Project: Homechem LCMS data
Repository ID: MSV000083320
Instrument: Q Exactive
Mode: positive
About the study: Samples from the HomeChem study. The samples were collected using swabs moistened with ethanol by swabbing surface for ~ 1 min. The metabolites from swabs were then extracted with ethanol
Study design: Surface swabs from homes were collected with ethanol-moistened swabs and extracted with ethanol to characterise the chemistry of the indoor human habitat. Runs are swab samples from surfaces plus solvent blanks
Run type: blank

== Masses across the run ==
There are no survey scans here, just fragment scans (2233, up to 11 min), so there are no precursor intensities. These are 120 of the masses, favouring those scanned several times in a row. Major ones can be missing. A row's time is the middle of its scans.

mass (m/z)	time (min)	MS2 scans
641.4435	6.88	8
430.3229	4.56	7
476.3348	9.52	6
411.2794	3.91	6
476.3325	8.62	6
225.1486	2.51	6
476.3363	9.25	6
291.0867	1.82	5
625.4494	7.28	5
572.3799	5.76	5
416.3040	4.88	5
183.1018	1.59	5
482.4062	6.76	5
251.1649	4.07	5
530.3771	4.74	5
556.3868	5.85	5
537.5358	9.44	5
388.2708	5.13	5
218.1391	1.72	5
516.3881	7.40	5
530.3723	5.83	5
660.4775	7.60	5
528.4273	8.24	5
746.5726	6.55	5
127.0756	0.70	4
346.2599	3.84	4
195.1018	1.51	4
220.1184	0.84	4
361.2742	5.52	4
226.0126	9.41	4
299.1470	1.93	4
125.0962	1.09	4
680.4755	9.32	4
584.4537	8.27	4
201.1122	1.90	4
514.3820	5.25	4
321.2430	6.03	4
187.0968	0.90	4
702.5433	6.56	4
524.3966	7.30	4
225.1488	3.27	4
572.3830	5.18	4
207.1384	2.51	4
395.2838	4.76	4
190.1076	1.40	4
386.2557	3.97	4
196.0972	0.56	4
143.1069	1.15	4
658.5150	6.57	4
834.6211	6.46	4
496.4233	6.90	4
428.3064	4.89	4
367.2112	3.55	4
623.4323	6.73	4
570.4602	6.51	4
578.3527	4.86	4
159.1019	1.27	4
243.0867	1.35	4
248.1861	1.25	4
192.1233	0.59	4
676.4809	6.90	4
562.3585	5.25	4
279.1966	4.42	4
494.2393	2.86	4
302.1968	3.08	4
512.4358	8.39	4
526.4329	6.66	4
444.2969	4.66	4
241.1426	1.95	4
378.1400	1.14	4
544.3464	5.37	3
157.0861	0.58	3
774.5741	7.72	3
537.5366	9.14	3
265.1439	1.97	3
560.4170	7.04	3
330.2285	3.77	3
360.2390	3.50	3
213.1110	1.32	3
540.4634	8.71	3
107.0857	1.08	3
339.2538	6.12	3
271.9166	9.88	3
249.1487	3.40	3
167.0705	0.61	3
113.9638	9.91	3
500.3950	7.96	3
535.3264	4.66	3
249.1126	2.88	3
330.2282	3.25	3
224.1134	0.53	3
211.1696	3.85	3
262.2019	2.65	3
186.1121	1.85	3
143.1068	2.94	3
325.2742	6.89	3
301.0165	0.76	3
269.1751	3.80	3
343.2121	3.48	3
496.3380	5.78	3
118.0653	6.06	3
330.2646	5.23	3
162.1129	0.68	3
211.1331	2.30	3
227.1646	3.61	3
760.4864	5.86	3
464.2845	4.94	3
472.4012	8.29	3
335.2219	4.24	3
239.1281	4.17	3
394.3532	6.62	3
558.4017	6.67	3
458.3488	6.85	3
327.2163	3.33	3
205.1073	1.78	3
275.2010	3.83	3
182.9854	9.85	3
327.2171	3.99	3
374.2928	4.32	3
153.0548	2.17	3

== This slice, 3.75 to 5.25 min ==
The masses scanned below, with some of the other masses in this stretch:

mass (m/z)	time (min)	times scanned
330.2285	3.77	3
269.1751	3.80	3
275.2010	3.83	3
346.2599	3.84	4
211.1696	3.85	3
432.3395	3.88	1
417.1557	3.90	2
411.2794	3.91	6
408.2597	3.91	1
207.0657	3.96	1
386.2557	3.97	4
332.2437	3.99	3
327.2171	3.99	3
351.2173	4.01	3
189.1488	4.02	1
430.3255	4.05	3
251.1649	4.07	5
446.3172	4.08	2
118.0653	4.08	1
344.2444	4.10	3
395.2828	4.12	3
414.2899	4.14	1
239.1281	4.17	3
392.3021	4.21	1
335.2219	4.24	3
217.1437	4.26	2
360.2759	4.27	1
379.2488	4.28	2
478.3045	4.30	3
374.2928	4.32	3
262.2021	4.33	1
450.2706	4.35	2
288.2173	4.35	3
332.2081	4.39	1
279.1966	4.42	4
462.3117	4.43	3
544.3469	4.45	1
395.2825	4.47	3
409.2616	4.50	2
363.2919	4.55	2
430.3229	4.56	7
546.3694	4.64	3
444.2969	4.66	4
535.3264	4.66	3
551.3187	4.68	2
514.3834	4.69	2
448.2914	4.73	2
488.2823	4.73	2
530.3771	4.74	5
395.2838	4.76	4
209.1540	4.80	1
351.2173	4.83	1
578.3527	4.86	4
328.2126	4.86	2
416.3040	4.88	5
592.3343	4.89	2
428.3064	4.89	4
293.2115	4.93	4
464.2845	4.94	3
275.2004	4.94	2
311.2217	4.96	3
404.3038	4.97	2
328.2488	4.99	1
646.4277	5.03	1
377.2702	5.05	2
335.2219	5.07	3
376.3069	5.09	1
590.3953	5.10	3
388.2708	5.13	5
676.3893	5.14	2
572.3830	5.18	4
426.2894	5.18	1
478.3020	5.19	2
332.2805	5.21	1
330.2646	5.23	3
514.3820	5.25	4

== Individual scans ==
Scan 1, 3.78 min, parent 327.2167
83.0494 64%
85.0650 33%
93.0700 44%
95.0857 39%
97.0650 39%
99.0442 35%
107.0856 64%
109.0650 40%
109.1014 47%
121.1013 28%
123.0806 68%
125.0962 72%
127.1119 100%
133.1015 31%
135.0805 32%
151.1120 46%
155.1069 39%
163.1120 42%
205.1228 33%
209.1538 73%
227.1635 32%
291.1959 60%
Ion formula C18H31O5+; adduct and structure open.
Peak assignments: 83.0494 C5H7O+; 85.0650 C5H9O+; 93.0700 C7H9+; 95.0857 C7H11+; 97.0650 C6H9O+; 99.0442 C5H7O2+; 107.0856 C8H11+; 109.0650 C7H9O+; 109.1014 C8H13+; 127.1119 C8H15O+; 151.1120 C10H15O+; 155.1069 C9H15O2+; 163.1120 C11H15O+; 209.1538 C13H21O2+; 291.1959 C18H27O3+ (loss of 2 H2O)

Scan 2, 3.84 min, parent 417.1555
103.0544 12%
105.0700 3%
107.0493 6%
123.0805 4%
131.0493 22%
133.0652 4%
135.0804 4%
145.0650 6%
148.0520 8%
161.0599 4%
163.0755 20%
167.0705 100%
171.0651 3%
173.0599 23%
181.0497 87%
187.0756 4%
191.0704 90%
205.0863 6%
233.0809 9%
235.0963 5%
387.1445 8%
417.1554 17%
Ion formula C22H25O8+; adduct and structure open. Class: Furanoid lignans.
Peak assignments: 103.0544 C8H7+; 107.0493 C7H7O+; 131.0493 C9H7O+; 145.0650 C10H9O+; 163.0755 C10H11O2+; 167.0705 C9H11O3+; 173.0599 C11H9O2+; 181.0497 C9H9O4+; 191.0704 C11H11O3+; 205.0863 C12H13O3+; 233.0809 C13H13O4+; 235.0963 C13H15O4+; 387.1445 C21H23O7+ (loss of CH2O); 417.1554 C22H25O8+ precursor

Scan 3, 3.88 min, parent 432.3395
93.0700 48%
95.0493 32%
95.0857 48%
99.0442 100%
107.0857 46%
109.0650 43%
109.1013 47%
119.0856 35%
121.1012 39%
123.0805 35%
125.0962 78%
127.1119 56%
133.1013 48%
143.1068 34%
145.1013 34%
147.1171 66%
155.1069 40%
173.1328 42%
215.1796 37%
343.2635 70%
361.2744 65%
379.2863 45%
Fragments with one fitting formula: 173.1328 C13H17+, 155.1069 C9H15O2+, 143.1068 C8H15O2+, 127.1119 C8H15O+, 119.0856 C9H11+, 109.1013 C8H13+, 109.0650 C7H9O+, 107.0857 C8H11+, 99.0442 C5H7O2+, 95.0857 C7H11+, 95.0493 C6H7O+, 93.0700 C7H9+. No confident formula. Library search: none.

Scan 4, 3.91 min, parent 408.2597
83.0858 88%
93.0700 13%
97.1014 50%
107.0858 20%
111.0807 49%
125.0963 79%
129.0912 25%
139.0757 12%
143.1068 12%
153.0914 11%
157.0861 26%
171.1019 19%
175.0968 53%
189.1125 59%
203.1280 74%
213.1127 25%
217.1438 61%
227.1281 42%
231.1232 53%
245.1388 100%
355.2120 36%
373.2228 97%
Ion C19H38NO8+, likely [M+NH4]+ of C19H34O8; structure open.
Peak assignments: 83.0858 C6H11+; 93.0700 C7H9+; 97.1014 C7H13+; 107.0858 C8H11+; 111.0807 C7H11O+; 129.0912 C7H13O2+; 139.0757 C8H11O2+; 143.1068 C8H15O2+; 153.0914 C9H13O2+; 157.0861 C8H13O3+; 171.1019 C9H15O3+; 175.0968 C8H15O4+; 189.1125 C9H17O4+; 203.1280 C10H19O4+; 213.1127 C11H17O4+; 217.1438 C11H21O4+; 231.1232 C11H19O5+; 245.1388 C12H21O5+; 355.2120 C19H31O6+ (loss of 2 H2O + NH3); 373.2228 C19H33O7+ (loss of H2O + NH3)

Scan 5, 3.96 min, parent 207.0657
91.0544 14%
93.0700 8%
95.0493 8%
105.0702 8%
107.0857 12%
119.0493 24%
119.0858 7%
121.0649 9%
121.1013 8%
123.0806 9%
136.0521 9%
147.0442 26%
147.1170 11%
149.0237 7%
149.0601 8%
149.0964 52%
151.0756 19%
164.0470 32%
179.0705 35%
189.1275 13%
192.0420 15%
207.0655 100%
Ion formula C11H11O4+; adduct and structure open.
Peak assignments: 91.0544 C7H7+; 93.0700 C7H9+; 95.0493 C6H7O+; 105.0702 C8H9+; 107.0857 C8H11+ (loss of C3O4); 119.0493 C8H7O+ (loss of C3H4O3); 119.0858 C9H11+ (loss of C2O4); 121.0649 C8H9O+ (loss of C3H2O3); 136.0521 C8H8O2+•; 147.0442 C9H7O2+ (loss of C2H4O2); 149.0237 C8H5O3+ (loss of C3H6O); 149.0601 C9H9O2+ (loss of C2H2O2); 151.0756 C9H11O2+ (loss of C2O2); 164.0470 C9H8O3+•; 179.0705 C10H11O3+ (loss of CO); 192.0420 C10H8O4+•; 207.0655 C11H11O4+ precursor

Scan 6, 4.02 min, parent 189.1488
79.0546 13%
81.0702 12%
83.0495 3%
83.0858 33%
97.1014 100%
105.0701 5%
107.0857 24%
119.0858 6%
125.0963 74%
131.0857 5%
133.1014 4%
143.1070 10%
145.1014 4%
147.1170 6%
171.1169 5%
Ion C10H21O3+, likely [M+H]+ of C10H20O3; structure open. Class: Fatty Acyls.
Peak assignments: 79.0546 C6H7+; 81.0702 C6H9+; 83.0858 C6H11+; 97.1014 C7H13+ (loss of C3H8O3); 105.0701 C8H9+; 107.0857 C8H11+; 119.0858 C9H11+; 143.1070 C8H15O2+ (loss of C2H6O)

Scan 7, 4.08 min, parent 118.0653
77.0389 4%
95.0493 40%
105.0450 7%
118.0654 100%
Best ion formula, uncertain: C8H8N+.

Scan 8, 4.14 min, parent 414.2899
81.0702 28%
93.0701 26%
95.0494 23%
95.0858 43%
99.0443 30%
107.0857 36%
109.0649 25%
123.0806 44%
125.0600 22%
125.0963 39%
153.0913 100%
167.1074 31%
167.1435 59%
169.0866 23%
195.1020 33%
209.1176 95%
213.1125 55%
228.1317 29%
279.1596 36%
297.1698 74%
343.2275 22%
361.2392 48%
Fragments with one fitting formula: 169.0866 C9H13O3+, 167.1435 C11H19O+, 167.1074 C10H15O2+, 125.0600 C7H9O2+, 109.0649 C7H9O+, 107.0857 C8H11+, 99.0443 C5H7O2+, 95.0858 C7H11+, 95.0494 C6H7O+, 93.0701 C7H9+, 81.0702 C6H9+. No confident formula. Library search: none.

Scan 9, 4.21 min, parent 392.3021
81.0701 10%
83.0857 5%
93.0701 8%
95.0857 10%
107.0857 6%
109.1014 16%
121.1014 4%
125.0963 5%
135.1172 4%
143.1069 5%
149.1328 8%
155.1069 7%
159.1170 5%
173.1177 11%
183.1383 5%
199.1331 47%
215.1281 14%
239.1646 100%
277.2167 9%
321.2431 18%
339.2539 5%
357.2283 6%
Formula only (level 4): C20H38O6, [M+NH4]+.
Peak assignments: 81.0701 C6H9+; 83.0857 C6H11+; 93.0701 C7H9+; 95.0857 C7H11+; 107.0857 C8H11+; 109.1014 C8H13+; 135.1172 C10H15+; 143.1069 C8H15O2+; 149.1328 C11H17+; 155.1069 C9H15O2+; 159.1170 C12H15+; 173.1177 C9H17O3+; 183.1383 C11H19O2+; 199.1331 C11H19O3+; 215.1281 C11H19O4+; 277.2167 C18H29O2+; 321.2431 C20H33O3+; 339.2539 C20H35O4+ (loss of 2 H2O + NH3)

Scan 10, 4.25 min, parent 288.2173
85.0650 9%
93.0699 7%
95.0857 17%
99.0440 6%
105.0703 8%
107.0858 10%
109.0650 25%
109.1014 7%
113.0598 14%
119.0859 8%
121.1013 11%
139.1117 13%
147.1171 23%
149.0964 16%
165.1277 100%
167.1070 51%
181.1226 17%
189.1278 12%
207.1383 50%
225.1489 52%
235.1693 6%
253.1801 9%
Best ion formula, uncertain: C15H30NO4+.
Peak assignments: 85.0650 C5H9O+; 93.0699 C7H9+; 95.0857 C7H11+; 99.0440 C5H7O2+; 105.0703 C8H9+; 107.0858 C8H11+; 109.0650 C7H9O+; 109.1014 C8H13+; 113.0598 C6H9O2+; 119.0859 C9H11+; 139.1117 C9H15O+; 189.1278 C13H17O+; 207.1383 C13H19O2+; 225.1489 C13H21O3+; 235.1693 C15H23O2+ (loss of 2 H2O + NH3); 253.1801 C15H25O3+ (loss of H2O + NH3)

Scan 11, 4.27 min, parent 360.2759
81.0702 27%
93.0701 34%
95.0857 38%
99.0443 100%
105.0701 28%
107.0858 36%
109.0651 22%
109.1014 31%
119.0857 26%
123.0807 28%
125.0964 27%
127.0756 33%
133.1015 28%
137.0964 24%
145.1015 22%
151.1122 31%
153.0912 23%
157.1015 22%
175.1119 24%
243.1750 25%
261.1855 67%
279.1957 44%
Tentative formulas, best first: C19H38NO5+ 0.70. Under C19H38NO5+: fragments: 279.1957 C17H27O3+, 261.1855 C17H25O2+, 243.1750 C17H23O+, 175.1119 C12H15O+, 157.1015 C12H13+, 153.0912 C9H13O2+, 151.1122 C10H15O+, 137.0964 C9H13O+, 127.0756 C7H11O2+, 119.0857 C9H11+, 109.1014 C8H13+, 109.0651 C7H9O+, 107.0858 C8H11+, 105.0701 C8H9+, 99.0443 C5H7O2+, 95.0857 C7H11+, 93.0701 C7H9+, 81.0702 C6H9+. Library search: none.

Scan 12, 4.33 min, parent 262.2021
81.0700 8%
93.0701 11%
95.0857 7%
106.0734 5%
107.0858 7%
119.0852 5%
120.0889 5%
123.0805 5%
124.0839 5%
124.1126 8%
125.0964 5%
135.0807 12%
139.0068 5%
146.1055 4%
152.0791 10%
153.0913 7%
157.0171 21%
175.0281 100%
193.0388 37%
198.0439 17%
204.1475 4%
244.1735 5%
No confident formula. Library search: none.

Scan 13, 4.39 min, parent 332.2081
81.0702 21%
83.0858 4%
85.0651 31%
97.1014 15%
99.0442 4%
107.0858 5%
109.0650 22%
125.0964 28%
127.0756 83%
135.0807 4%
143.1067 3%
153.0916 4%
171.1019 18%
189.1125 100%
Ion C16H30NO6+, likely [M+NH4]+ of C16H26O6; structure open.
Peak assignments: 81.0702 C6H9+; 85.0651 C5H9O+; 97.1014 C7H13+; 107.0858 C8H11+; 109.0650 C7H9O+; 127.0756 C7H11O2+; 153.0916 C9H13O2+; 171.1019 C9H15O3+; 189.1125 C9H17O4+

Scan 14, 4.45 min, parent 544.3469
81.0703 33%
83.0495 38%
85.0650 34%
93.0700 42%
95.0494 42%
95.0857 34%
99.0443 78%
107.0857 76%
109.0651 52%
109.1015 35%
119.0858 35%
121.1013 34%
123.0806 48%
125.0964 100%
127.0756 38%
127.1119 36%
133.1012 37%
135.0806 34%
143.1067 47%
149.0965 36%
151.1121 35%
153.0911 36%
Ion C28H50NO9+, likely [M+NH4]+ of C28H46O9; structure open.
Peak assignments: 81.0703 C6H9+; 83.0495 C5H7O+; 85.0650 C5H9O+; 93.0700 C7H9+; 95.0494 C6H7O+; 95.0857 C7H11+; 99.0443 C5H7O2+; 107.0857 C8H11+; 109.0651 C7H9O+; 109.1015 C8H13+; 119.0858 C9H11+; 127.0756 C7H11O2+; 127.1119 C8H15O+; 143.1067 C8H15O2+; 151.1121 C10H15O+; 153.0911 C9H13O2+

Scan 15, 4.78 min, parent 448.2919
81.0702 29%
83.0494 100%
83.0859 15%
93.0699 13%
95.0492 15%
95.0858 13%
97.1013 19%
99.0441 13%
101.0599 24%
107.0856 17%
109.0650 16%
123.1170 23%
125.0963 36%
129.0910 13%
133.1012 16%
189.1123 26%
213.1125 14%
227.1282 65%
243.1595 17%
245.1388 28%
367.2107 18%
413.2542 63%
Ion C22H42NO8+, likely [M+NH4]+ of C22H38O8; structure open.
Peak assignments: 81.0702 C6H9+; 83.0494 C5H7O+; 83.0859 C6H11+; 93.0699 C7H9+; 95.0492 C6H7O+; 95.0858 C7H11+; 97.1013 C7H13+; 99.0441 C5H7O2+; 101.0599 C5H9O2+; 107.0856 C8H11+; 109.0650 C7H9O+; 123.1170 C9H15+; 129.0910 C7H13O2+; 189.1123 C9H17O4+; 213.1125 C11H17O4+; 227.1282 C12H19O4+; 243.1595 C13H23O4+; 245.1388 C12H21O5+; 367.2107 C20H31O6+; 413.2542 C22H37O7+ (loss of H2O + NH3)

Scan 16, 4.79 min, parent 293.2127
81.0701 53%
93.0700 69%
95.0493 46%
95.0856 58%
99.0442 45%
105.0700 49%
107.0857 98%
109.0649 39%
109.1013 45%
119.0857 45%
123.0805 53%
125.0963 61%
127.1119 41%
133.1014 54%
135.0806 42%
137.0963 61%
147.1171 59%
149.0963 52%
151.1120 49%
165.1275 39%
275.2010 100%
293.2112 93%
Ion formula C18H29O3+; adduct and structure open. Class: Fatty Acyls.
Peak assignments: 81.0701 C6H9+; 93.0700 C7H9+; 95.0493 C6H7O+; 95.0856 C7H11+; 99.0442 C5H7O2+; 105.0700 C8H9+; 107.0857 C8H11+; 109.0649 C7H9O+; 109.1013 C8H13+; 119.0857 C9H11+; 127.1119 C8H15O+; 137.0963 C9H13O+; 151.1120 C10H15O+; 165.1275 C11H17O+; 275.2010 C18H27O2+ (loss of H2O); 293.2112 C18H29O3+ precursor

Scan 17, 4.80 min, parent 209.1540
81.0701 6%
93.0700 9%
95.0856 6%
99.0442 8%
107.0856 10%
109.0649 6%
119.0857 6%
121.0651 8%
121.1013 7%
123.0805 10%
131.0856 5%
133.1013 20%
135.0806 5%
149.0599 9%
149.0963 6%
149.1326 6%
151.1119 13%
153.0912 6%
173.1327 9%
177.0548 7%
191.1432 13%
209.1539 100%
Ion formula C13H21O2+; adduct and structure open.
Peak assignments: 81.0701 C6H9+; 93.0700 C7H9+; 95.0856 C7H11+; 99.0442 C5H7O2+; 107.0856 C8H11+; 109.0649 C7H9O+; 119.0857 C9H11+ (loss of C4H10O2); 121.0651 C8H9O+ (loss of C5H12O); 131.0856 C10H11+; 149.1326 C11H17+ (loss of C2H4O2); 151.1119 C10H15O+ (loss of C3H6O); 153.0912 C9H13O2+ (loss of C4H8); 173.1327 C13H17+ (loss of 2 H2O); 191.1432 C13H19O+ (loss of H2O); 209.1539 C13H21O2+ precursor

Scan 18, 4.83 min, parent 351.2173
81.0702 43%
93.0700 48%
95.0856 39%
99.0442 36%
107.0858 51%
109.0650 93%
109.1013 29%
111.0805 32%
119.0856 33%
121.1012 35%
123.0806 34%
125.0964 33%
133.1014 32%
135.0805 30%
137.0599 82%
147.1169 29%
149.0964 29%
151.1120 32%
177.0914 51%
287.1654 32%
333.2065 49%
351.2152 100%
Ion formula C20H31O5+; adduct and structure open.
Peak assignments: 81.0702 C6H9+; 93.0700 C7H9+; 95.0856 C7H11+; 99.0442 C5H7O2+; 107.0858 C8H11+; 109.0650 C7H9O+; 109.1013 C8H13+; 111.0805 C7H11O+; 119.0856 C9H11+; 137.0599 C8H9O2+; 151.1120 C10H15O+; 177.0914 C11H13O2+; 287.1654 C18H23O3+; 333.2065 C20H29O4+ (loss of H2O); 351.2152 C20H31O5+ precursor

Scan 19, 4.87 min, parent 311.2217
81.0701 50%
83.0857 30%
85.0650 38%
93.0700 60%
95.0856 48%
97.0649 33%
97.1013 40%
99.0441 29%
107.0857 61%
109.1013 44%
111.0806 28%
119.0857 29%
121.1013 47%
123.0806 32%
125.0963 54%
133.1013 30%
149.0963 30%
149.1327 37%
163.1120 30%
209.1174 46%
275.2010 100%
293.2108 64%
Ion formula C18H31O4+; adduct and structure open.
Peak assignments: 81.0701 C6H9+; 83.0857 C6H11+; 85.0650 C5H9O+; 93.0700 C7H9+; 95.0856 C7H11+; 97.0649 C6H9O+; 97.1013 C7H13+; 99.0441 C5H7O2+; 107.0857 C8H11+; 109.1013 C8H13+; 111.0806 C7H11O+; 119.0857 C9H11+; 149.1327 C11H17+; 163.1120 C11H15O+; 209.1174 C12H17O3+; 275.2010 C18H27O2+ (loss of 2 H2O); 293.2108 C18H29O3+ (loss of H2O)

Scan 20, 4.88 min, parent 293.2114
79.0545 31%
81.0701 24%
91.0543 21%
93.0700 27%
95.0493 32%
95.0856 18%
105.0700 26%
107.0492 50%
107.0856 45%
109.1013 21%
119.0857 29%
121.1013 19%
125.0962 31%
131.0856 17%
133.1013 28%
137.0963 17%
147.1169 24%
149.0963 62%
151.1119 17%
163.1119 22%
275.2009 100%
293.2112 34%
Ion formula C18H29O3+; adduct and structure open.
Peak assignments: 79.0545 C6H7+; 81.0701 C6H9+; 91.0543 C7H7+; 93.0700 C7H9+; 95.0493 C6H7O+; 95.0856 C7H11+; 105.0700 C8H9+; 107.0492 C7H7O+; 107.0856 C8H11+; 109.1013 C8H13+; 119.0857 C9H11+; 131.0856 C10H11+; 137.0963 C9H13O+; 151.1119 C10H15O+; 163.1119 C11H15O+; 275.2009 C18H27O2+ (loss of H2O); 293.2112 C18H29O3+ precursor

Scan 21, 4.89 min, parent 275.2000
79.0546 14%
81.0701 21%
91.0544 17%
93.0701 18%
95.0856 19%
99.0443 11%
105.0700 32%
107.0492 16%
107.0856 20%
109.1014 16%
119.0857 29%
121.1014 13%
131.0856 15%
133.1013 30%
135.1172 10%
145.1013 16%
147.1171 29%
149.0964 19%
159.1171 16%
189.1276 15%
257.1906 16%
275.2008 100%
Ion formula C18H27O2+; adduct and structure open. Class: Fatty Acyls. May be an in-source fragment.
Peak assignments: 79.0546 C6H7+; 81.0701 C6H9+; 91.0544 C7H7+; 93.0701 C7H9+; 95.0856 C7H11+; 99.0443 C5H7O2+; 105.0700 C8H9+; 107.0492 C7H7O+; 107.0856 C8H11+; 109.1014 C8H13+; 119.0857 C9H11+; 131.0856 C10H11+; 135.1172 C10H15+; 159.1171 C12H15+; 189.1276 C13H17O+ (loss of C5H10O); 257.1906 C18H25O+ (loss of H2O); 275.2008 C18H27O2+ precursor

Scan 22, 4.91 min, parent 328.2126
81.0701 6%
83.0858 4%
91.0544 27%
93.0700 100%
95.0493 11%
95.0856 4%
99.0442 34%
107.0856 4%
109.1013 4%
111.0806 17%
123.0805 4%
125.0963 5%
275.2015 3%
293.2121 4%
Ion formula C17H30NO5+; adduct and structure open.
Peak assignments: 81.0701 C6H9+; 83.0858 C6H11+; 91.0544 C7H7+; 93.0700 C7H9+; 95.0493 C6H7O+; 95.0856 C7H11+; 99.0442 C5H7O2+; 107.0856 C8H11+; 109.1013 C8H13+; 111.0806 C7H11O+

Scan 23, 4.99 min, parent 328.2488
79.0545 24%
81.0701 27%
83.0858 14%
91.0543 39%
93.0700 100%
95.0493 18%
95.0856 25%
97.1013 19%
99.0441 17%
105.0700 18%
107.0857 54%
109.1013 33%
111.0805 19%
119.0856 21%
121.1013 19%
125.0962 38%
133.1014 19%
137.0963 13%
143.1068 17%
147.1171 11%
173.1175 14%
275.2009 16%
Ion formula C18H34NO4+; adduct and structure open.
Peak assignments: 79.0545 C6H7+; 81.0701 C6H9+; 83.0858 C6H11+; 91.0543 C7H7+; 93.0700 C7H9+; 95.0493 C6H7O+; 95.0856 C7H11+; 97.1013 C7H13+; 99.0441 C5H7O2+; 105.0700 C8H9+; 107.0857 C8H11+; 109.1013 C8H13+; 111.0805 C7H11O+; 119.0856 C9H11+; 137.0963 C9H13O+; 143.1068 C8H15O2+; 173.1175 C9H17O3+; 275.2009 C18H27O2+ (loss of 2 H2O + NH3)

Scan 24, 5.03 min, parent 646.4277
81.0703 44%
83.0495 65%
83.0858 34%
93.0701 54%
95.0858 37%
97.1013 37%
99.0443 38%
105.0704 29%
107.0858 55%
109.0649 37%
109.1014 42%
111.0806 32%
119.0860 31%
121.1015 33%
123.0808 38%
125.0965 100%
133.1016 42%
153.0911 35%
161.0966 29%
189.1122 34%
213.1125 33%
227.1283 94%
Fragments with one fitting formula: 119.0860 C9H11+, 111.0806 C7H11O+, 109.1014 C8H13+, 109.0649 C7H9O+, 107.0858 C8H11+, 105.0704 C8H9+, 99.0443 C5H7O2+, 97.1013 C7H13+, 95.0858 C7H11+, 93.0701 C7H9+, 83.0858 C6H11+, 83.0495 C5H7O+, 81.0703 C6H9+. No confident formula. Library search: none.

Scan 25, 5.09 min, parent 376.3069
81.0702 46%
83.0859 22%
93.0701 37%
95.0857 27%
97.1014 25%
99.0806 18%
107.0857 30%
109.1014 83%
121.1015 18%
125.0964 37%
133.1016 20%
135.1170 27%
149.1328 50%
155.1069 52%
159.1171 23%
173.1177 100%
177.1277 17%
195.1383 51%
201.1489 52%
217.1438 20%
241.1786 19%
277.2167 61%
Ion C20H42NO5+, likely [M+NH4]+ of C20H38O5; structure open.
Peak assignments: 81.0702 C6H9+; 83.0859 C6H11+; 93.0701 C7H9+; 95.0857 C7H11+; 97.1014 C7H13+; 99.0806 C6H11O+; 107.0857 C8H11+; 109.1014 C8H13+; 135.1170 C10H15+; 149.1328 C11H17+; 155.1069 C9H15O2+; 159.1171 C12H15+; 173.1177 C9H17O3+; 177.1277 C12H17O+; 195.1383 C12H19O2+; 201.1489 C11H21O3+; 217.1438 C11H21O4+; 277.2167 C18H29O2+

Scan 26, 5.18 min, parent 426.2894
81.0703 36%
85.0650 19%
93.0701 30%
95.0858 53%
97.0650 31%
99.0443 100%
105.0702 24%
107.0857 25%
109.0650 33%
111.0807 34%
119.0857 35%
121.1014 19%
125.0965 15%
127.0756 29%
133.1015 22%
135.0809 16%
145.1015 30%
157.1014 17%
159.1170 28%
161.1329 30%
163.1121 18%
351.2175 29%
Best ion formula, uncertain: C20H44NO6S+. Another ion of the same compound would help confirm this.
Peak assignments: 81.0703 C6H9+; 85.0650 C5H9O+; 93.0701 C7H9+; 95.0858 C7H11+; 97.0650 C6H9O+; 99.0443 C5H7O2+; 105.0702 C8H9+; 107.0857 C8H11+; 109.0650 C7H9O+; 111.0807 C7H11O+; 119.0857 C9H11+; 127.0756 C7H11O2+; 157.1014 C12H13+; 159.1170 C12H15+; 161.1329 C12H17+; 163.1121 C11H15O+

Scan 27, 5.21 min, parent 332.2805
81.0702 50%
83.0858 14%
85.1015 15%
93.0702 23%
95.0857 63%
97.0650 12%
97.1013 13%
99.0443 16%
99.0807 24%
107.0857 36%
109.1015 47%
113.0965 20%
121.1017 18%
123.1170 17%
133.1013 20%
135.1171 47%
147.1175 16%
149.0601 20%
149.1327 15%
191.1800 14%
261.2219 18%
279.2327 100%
Ion C18H38NO4+, likely [M+NH4]+ of C18H34O4; structure open.
Peak assignments: 81.0702 C6H9+; 83.0858 C6H11+; 85.1015 C6H13+; 93.0702 C7H9+; 95.0857 C7H11+; 97.0650 C6H9O+; 97.1013 C7H13+; 99.0443 C5H7O2+; 99.0807 C6H11O+; 107.0857 C8H11+; 109.1015 C8H13+; 113.0965 C7H13O+; 123.1170 C9H15+; 135.1171 C10H15+; 149.1327 C11H17+; 261.2219 C18H29O+; 279.2327 C18H31O2+ (loss of 2 H2O + NH3)

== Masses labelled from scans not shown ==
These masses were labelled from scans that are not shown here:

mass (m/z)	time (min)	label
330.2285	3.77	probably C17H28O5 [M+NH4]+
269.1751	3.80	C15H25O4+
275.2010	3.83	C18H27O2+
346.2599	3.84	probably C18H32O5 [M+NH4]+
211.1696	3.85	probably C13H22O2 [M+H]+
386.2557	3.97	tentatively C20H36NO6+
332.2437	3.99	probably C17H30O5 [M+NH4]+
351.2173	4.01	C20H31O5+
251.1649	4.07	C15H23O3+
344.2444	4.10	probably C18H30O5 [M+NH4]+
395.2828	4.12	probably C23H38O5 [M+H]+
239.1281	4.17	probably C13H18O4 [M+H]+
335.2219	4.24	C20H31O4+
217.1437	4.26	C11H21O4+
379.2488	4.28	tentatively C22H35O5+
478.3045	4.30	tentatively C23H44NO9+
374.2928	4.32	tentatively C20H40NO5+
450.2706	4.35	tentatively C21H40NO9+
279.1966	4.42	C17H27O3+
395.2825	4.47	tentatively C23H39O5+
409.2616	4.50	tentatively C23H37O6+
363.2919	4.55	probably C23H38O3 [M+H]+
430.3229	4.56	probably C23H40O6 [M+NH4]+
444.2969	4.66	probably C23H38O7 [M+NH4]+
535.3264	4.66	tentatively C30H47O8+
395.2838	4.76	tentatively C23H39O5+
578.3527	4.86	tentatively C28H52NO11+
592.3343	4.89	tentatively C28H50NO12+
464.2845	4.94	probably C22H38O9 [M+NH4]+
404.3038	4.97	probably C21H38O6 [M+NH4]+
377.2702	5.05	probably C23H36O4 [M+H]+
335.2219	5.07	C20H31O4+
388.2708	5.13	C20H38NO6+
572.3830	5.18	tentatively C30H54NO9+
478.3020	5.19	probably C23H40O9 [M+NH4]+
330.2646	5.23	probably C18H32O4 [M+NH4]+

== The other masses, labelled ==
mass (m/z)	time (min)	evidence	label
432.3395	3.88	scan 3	unknown
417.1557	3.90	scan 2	C22H25O8+
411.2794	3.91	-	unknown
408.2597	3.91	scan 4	probably C19H34O8 [M+NH4]+
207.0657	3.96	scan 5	C11H11O4+
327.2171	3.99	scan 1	C18H31O5+
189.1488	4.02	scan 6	probably C10H20O3 [M+H]+
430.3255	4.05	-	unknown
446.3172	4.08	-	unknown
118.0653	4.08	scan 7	tentatively C8H8N+
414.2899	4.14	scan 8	unknown
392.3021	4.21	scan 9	probably C20H38O6 [M+NH4]+
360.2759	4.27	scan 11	unknown
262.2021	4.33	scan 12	unknown
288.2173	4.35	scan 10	tentatively C15H30NO4+
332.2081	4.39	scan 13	probably C16H26O6 [M+NH4]+
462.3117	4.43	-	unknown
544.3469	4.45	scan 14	probably C28H46O9 [M+NH4]+
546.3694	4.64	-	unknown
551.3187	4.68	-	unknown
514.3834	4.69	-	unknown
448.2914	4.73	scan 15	probably C22H38O8 [M+NH4]+
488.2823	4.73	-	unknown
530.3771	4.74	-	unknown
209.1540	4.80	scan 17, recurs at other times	C13H21O2+ (perhaps background, or a peak's tail)
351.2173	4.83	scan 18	C20H31O5+
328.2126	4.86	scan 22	C17H30NO5+
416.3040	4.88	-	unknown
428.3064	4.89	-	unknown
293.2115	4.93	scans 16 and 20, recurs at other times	C18H29O3+ (perhaps background, or a peak's tail)
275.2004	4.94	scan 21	C18H27O2+
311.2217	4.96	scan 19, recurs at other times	C18H31O4+ (perhaps background, or a peak's tail)
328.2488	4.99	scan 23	C18H34NO4+
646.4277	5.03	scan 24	unknown
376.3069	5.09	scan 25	probably C20H38O5 [M+NH4]+
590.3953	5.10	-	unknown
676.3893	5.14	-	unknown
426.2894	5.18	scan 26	tentatively C20H44NO6S+
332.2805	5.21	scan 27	probably C18H34O4 [M+NH4]+
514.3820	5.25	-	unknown